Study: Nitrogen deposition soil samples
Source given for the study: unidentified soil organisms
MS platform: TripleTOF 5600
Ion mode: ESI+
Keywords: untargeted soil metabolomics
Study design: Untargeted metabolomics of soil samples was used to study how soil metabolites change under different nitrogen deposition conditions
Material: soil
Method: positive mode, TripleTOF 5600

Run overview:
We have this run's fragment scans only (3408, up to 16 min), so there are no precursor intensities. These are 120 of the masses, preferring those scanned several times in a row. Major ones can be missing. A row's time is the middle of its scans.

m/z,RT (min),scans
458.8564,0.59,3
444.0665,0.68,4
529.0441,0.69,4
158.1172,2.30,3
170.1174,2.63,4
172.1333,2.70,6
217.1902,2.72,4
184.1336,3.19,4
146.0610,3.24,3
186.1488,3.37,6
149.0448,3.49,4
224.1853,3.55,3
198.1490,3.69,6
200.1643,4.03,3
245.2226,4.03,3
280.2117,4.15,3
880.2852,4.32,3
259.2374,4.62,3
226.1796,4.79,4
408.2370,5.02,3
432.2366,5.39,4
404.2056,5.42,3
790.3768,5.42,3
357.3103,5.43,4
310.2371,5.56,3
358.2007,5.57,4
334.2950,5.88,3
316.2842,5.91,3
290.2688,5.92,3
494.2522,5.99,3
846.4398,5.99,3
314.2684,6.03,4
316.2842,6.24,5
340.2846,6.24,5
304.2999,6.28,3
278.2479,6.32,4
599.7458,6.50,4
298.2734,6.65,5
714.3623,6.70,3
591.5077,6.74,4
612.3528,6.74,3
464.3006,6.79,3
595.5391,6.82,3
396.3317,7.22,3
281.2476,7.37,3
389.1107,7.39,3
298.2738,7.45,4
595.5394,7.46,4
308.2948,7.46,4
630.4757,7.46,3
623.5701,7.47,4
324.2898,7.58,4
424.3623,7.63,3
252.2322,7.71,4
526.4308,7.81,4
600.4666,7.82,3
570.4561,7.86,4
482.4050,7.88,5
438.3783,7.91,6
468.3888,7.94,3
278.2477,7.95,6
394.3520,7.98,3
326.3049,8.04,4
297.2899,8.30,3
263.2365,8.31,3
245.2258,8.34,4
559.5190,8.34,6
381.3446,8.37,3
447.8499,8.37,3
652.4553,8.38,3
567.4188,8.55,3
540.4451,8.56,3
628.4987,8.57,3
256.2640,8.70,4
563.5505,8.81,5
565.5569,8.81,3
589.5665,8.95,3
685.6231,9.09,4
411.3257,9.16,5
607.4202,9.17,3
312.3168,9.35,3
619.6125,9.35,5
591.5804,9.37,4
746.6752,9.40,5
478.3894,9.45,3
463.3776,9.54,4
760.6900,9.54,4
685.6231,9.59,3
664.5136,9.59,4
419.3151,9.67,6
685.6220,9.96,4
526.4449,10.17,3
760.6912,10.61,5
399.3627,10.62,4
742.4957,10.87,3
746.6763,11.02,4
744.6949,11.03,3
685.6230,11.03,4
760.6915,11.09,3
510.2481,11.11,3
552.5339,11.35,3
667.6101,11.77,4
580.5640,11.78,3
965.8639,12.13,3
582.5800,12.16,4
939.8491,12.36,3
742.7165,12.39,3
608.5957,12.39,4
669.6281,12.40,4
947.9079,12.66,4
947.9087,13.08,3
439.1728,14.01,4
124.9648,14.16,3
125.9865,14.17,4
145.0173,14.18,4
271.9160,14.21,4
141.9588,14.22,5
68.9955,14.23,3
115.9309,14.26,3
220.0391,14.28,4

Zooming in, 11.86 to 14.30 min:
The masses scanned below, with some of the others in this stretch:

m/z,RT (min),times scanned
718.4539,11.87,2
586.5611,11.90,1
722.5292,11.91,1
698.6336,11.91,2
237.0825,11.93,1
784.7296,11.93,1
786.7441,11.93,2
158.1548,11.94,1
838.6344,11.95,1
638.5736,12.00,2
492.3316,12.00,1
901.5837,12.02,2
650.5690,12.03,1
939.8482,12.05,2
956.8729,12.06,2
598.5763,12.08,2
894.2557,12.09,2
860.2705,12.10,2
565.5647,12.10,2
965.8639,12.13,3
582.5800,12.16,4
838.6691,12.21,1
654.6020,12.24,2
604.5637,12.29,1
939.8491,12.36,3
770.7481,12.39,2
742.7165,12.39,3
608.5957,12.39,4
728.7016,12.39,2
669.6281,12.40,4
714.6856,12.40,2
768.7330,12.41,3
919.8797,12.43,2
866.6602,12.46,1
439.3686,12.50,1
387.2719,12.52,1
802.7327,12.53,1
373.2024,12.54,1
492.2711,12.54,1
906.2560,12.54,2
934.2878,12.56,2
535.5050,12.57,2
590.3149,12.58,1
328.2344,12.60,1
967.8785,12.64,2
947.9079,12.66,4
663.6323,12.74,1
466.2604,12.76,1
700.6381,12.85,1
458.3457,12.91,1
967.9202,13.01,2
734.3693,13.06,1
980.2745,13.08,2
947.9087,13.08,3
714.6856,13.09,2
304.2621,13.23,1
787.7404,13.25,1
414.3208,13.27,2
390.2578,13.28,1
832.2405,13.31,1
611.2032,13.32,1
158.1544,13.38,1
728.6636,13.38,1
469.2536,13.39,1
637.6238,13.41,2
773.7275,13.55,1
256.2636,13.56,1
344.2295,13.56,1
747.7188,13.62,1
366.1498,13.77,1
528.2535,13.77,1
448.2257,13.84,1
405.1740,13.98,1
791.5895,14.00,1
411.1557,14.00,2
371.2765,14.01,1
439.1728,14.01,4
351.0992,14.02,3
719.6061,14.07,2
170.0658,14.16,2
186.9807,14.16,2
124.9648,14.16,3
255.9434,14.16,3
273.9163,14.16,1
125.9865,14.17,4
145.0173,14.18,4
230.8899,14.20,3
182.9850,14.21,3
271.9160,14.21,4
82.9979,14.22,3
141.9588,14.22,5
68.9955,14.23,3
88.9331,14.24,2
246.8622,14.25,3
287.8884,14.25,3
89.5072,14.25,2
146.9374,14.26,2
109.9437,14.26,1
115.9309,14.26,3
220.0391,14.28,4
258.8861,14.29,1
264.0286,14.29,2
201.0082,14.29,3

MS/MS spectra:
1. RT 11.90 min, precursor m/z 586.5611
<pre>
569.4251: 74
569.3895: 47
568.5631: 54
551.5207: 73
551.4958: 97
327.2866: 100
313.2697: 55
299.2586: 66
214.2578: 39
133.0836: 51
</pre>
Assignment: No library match. No confident formula.

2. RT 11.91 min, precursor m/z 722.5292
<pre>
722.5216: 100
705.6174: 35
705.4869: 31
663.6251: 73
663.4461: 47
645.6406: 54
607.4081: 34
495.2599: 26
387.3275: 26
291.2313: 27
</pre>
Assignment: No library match. No confident formula.

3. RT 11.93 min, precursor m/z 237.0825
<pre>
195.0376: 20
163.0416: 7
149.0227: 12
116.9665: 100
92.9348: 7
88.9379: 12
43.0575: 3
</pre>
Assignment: Likely inorganic or metal-containing ion. Confidence 0.93.

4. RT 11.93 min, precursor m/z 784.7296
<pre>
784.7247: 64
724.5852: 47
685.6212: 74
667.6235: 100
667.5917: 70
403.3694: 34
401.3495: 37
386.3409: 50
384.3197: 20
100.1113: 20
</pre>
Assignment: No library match. No confident formula. Fragments with one fitting formula: 100.1113 C6H14N+.

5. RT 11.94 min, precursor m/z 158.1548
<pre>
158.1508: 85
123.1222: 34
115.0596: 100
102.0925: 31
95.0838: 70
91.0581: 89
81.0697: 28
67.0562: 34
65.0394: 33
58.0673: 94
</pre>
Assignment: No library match. No confident formula. Precursor loses C4H8 to 102.0925. Fragments with one fitting formula: 102.0925 C5H12NO+.

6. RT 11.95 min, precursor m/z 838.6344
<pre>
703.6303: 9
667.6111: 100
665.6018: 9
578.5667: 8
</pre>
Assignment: Likely the lipid HexCer 40:1;O4 (C46H89NO10, [M+Na]+). Another ion of the same compound would help confirm this. Confidence 0.75.
Peak assignments:
  578.5667 C39H73NNa+

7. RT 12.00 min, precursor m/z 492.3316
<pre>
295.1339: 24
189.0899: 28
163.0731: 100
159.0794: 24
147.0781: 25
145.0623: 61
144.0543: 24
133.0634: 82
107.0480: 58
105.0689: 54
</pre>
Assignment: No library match. No confident formula.

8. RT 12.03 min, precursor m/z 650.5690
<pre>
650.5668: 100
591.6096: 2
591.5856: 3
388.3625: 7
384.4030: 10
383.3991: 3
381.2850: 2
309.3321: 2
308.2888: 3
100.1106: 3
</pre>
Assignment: The ion is C38H77NNaO5+. Another ion of the same compound would help confirm this.

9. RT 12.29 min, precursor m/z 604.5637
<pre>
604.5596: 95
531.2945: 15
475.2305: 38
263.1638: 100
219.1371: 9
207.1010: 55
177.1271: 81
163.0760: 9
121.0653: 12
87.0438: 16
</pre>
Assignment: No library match. Formula candidates: C39H74NO3+, score 0.57. Under C39H74NO3+: peaks explained: 263.1638 C16H23O3+, 219.1371 C14H19O2+, 207.1010 C12H15O3+, 177.1271 C12H17O+, 163.0760 C10H11O2+, 121.0653 C8H9O+, 87.0438 C4H7O2+.

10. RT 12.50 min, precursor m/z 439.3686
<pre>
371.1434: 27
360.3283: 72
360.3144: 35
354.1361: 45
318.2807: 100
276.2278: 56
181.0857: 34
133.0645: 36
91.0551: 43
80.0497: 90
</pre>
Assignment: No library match. Formula candidates: C29H47N2O+, score 0.38. Fragments with one fitting formula: 91.0551 C7H7+, 80.0497 C5H6N+.

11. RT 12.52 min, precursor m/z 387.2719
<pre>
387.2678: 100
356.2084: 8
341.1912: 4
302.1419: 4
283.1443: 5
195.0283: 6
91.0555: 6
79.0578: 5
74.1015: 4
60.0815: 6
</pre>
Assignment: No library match. No confident formula. Fragments with one fitting formula: 60.0815 C3H10N+.

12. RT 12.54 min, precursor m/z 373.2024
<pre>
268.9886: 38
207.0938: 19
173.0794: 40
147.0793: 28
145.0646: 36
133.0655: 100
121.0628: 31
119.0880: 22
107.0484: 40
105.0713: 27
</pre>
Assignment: Best ion formula, uncertain: C22H29O5+. Another ion of the same compound would help confirm this.

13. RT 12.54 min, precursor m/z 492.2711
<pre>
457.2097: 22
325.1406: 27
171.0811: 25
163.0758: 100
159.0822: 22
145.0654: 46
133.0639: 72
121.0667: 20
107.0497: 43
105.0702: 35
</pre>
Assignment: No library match. No confident formula. Fragments with one fitting formula: 107.0497 C7H7O+, 105.0702 C8H9+.

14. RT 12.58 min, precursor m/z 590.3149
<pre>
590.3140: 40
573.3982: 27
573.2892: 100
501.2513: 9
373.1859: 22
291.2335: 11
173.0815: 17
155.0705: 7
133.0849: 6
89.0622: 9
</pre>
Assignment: Ion C28H48NO12+, likely [M+NH4]+ of C28H44O12; structure open. Confidence 0.89.
Ranked candidates for C28H44O12 [M+NH4]+:
  O=C1CCCCC(=O)OCCCCOC(=O)CCC(=O)OCCCCOC(=O)CCCCC(=O)OCCCCO1 (in silico) 11%
  none of these 89%
Peak assignments:
  590.3140 C28H48NO12+ precursor
  573.2892 C28H45O12+ loss of NH3
  501.2513 C28H37O8+
  373.1859 C18H29O8+
  291.2335 C19H31O2+
  173.0815 C8H13O4+
  155.0705 C8H11O3+

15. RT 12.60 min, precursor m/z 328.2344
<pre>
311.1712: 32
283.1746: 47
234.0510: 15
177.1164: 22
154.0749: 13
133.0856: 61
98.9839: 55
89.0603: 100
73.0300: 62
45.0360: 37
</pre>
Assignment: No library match. No confident formula. Fragments with one fitting formula: 89.0603 C4H9O2+.

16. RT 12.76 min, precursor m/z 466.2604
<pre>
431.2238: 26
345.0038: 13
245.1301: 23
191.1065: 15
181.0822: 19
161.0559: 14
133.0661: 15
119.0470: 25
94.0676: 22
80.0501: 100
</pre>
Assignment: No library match. No confident formula. Precursor loses H2O + NH3 to 431.2238. Fragments with one fitting formula: 80.0501 C5H6N+.

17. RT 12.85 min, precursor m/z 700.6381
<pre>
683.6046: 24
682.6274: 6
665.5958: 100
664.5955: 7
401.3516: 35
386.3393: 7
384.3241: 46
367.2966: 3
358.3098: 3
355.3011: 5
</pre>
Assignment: Best ion formula, uncertain: C44H82N3O3+. Confidence 0.54.
Peak assignments:
  682.6274 C44H80N3O2+ loss of H2O
  665.5958 C44H77N2O2+ loss of H2O + NH3
  401.3516 C26H45N2O+
  386.3393 C21H44N3O3+
  355.3011 C25H39O+

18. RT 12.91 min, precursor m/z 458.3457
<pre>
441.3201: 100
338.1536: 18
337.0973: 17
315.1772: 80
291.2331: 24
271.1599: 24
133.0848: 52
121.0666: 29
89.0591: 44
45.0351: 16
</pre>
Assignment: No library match. No confident formula. Precursor loses NH3 to 441.3201. Fragments with one fitting formula: 89.0591 C4H9O2+.

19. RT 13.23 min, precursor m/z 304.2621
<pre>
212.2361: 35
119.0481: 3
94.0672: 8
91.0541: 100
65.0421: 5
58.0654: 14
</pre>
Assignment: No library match. No confident formula. Fragments with one fitting formula: 91.0541 C7H7+, 58.0654 C3H8N+.

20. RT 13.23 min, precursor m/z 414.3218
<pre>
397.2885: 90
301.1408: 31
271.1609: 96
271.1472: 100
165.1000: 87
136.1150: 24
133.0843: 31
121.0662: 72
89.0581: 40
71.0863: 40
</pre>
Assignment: Best ion formula, uncertain: C23H44NO5+.

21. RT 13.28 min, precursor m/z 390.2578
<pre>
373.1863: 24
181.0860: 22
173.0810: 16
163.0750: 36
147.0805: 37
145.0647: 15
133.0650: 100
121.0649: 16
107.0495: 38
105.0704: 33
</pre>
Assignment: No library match. No confident formula. Fragments with one fitting formula: 105.0704 C8H9+.

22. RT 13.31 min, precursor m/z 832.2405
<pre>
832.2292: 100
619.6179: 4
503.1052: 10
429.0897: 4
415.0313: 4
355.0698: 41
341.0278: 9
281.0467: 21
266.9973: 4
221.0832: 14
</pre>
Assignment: Likely siloxane background ion. Confidence 0.95.

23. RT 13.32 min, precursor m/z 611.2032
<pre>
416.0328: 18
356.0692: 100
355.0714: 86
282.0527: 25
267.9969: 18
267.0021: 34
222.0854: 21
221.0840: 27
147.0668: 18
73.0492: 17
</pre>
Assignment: Likely siloxane background ion. Confidence 0.95.

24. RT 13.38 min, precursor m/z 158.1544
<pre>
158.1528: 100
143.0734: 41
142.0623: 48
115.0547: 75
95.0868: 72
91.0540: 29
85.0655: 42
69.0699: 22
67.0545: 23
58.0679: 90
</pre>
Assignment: Best ion formula, uncertain: C9H20NO+.

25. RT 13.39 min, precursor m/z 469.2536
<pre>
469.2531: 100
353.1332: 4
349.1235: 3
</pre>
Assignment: Best ion formula, uncertain: C26H38NaO6+. Another ion of the same compound would help confirm this.

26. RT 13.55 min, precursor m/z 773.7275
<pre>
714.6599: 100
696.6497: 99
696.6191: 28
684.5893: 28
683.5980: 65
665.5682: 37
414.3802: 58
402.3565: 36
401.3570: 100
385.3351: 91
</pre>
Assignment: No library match. No confident formula.

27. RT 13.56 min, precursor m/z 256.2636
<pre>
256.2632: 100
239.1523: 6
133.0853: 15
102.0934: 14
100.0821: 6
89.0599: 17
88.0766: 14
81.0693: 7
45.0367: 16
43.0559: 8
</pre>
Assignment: Ion C16H34NO+, likely [M+H]+ of C16H33NO; structure open.

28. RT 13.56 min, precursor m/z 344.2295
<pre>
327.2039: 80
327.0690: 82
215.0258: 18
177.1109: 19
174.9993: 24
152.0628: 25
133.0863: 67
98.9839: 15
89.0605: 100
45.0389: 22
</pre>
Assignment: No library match. No confident formula. Precursor loses NH3 to 327.2039. Fragments with one fitting formula: 89.0605 C4H9O2+.

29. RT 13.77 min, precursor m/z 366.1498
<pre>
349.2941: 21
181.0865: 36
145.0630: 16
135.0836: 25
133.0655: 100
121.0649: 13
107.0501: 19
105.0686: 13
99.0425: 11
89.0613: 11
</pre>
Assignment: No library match. Formula candidates: C13H24N3O9+, score 0.10. Fragments with one fitting formula: 107.0501 C7H7O+.

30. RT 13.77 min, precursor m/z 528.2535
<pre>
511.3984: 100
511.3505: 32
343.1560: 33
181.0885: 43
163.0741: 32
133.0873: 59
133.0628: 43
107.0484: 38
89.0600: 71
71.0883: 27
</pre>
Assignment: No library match. No confident formula. Fragments with one fitting formula: 89.0600 C4H9O2+.

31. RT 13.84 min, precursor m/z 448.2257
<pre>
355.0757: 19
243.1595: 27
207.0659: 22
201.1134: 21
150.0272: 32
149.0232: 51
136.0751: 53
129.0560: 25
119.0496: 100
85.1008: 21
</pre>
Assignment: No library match. No confident formula. Fragments with one fitting formula: 85.1008 C6H13+.

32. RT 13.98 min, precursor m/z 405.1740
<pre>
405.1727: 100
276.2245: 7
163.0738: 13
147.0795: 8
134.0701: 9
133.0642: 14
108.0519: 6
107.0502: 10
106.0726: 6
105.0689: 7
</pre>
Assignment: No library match. No confident formula. Fragments with one fitting formula: 107.0502 C7H7O+.

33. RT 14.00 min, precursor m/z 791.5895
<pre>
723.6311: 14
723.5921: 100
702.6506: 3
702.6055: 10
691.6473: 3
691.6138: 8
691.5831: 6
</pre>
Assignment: Best ion formula, uncertain: C42H84N2O9P+. Confidence 0.50.

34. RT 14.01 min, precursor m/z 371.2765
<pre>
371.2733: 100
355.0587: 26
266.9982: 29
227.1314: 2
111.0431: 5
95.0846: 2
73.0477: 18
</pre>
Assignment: Likely siloxane background ion. Confidence 0.95.

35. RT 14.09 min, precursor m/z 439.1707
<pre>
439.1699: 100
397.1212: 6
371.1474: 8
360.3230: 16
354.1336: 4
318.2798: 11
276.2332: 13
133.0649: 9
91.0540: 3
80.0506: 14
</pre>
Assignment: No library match. No confident formula. Fragments with one fitting formula: 91.0540 C7H7+, 80.0506 C5H6N+.

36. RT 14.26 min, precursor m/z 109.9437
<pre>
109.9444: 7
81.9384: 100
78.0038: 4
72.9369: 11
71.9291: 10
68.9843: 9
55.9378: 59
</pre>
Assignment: Likely inorganic or metal-containing ion. Confidence 0.80.

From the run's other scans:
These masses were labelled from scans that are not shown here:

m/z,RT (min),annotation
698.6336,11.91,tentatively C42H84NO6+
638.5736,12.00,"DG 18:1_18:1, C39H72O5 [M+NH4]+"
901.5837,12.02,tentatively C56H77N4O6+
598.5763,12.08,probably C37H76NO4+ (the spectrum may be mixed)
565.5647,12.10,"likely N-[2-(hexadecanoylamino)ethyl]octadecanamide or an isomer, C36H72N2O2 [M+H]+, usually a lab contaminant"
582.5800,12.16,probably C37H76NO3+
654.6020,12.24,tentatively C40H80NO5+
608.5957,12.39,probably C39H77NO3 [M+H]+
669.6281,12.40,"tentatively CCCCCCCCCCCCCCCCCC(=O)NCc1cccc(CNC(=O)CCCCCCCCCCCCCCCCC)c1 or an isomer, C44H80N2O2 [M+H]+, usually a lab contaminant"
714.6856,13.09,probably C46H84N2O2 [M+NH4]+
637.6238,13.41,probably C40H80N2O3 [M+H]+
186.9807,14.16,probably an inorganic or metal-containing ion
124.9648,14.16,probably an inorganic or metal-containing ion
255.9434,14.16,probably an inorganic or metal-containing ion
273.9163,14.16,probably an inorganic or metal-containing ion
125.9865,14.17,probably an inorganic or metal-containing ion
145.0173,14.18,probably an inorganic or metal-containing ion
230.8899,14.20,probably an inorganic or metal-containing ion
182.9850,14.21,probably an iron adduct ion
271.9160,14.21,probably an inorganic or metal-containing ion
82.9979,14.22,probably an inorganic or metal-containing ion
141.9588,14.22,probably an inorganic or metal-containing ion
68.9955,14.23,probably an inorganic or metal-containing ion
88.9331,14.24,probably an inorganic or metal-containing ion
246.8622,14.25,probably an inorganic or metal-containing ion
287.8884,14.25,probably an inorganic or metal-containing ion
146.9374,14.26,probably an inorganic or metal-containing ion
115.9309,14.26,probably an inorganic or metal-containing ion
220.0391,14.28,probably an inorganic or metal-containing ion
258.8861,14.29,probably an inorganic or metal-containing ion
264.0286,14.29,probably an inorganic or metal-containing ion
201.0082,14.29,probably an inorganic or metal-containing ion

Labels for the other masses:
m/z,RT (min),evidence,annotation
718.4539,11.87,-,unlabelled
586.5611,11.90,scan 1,unlabelled
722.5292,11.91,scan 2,unlabelled
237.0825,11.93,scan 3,probably an inorganic or metal-containing ion
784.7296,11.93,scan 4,unlabelled
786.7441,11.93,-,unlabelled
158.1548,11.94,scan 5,unlabelled
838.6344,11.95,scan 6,"likely HexCer 40:1;O4, C46H89NO10 [M+Na]+"
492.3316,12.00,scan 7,unlabelled
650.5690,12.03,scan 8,probably C38H77NNaO5+
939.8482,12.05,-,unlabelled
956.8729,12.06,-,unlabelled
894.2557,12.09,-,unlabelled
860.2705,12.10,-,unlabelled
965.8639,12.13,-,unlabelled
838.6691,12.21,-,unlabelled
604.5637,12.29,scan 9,unlabelled
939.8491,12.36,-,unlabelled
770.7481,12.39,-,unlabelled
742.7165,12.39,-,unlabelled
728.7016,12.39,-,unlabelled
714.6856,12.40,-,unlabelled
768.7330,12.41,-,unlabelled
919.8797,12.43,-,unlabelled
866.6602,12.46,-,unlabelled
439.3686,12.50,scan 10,unlabelled
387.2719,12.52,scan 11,unlabelled
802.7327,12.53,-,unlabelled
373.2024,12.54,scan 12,tentatively C22H29O5+
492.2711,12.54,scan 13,unlabelled
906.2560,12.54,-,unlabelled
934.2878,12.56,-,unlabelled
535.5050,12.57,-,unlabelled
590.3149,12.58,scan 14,probably C28H44O12 [M+NH4]+
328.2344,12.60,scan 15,unlabelled
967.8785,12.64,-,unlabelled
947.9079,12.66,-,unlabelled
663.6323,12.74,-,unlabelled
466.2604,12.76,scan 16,unlabelled
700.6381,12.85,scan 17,tentatively C44H82N3O3+
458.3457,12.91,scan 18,unlabelled
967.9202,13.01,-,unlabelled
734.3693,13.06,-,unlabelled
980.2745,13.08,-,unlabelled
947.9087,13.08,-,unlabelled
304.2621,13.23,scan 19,unlabelled
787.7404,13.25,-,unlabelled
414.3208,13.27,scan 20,tentatively C23H44NO5+
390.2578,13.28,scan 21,unlabelled
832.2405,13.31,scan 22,probably a siloxane background ion
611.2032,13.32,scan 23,probably a siloxane background ion
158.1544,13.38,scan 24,tentatively C9H20NO+
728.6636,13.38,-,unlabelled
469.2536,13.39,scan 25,tentatively C26H38NaO6+
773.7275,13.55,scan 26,unlabelled
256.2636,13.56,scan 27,probably C16H33NO [M+H]+
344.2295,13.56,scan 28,unlabelled
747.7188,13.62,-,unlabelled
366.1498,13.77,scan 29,unlabelled
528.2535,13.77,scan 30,unlabelled
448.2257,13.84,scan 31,unlabelled
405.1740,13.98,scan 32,unlabelled
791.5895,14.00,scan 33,tentatively C42H84N2O9P+
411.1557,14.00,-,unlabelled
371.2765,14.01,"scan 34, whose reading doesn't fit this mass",unlabelled
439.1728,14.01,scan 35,unlabelled
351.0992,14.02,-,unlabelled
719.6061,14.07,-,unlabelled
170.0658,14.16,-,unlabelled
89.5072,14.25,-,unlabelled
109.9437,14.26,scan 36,probably an inorganic or metal-containing ion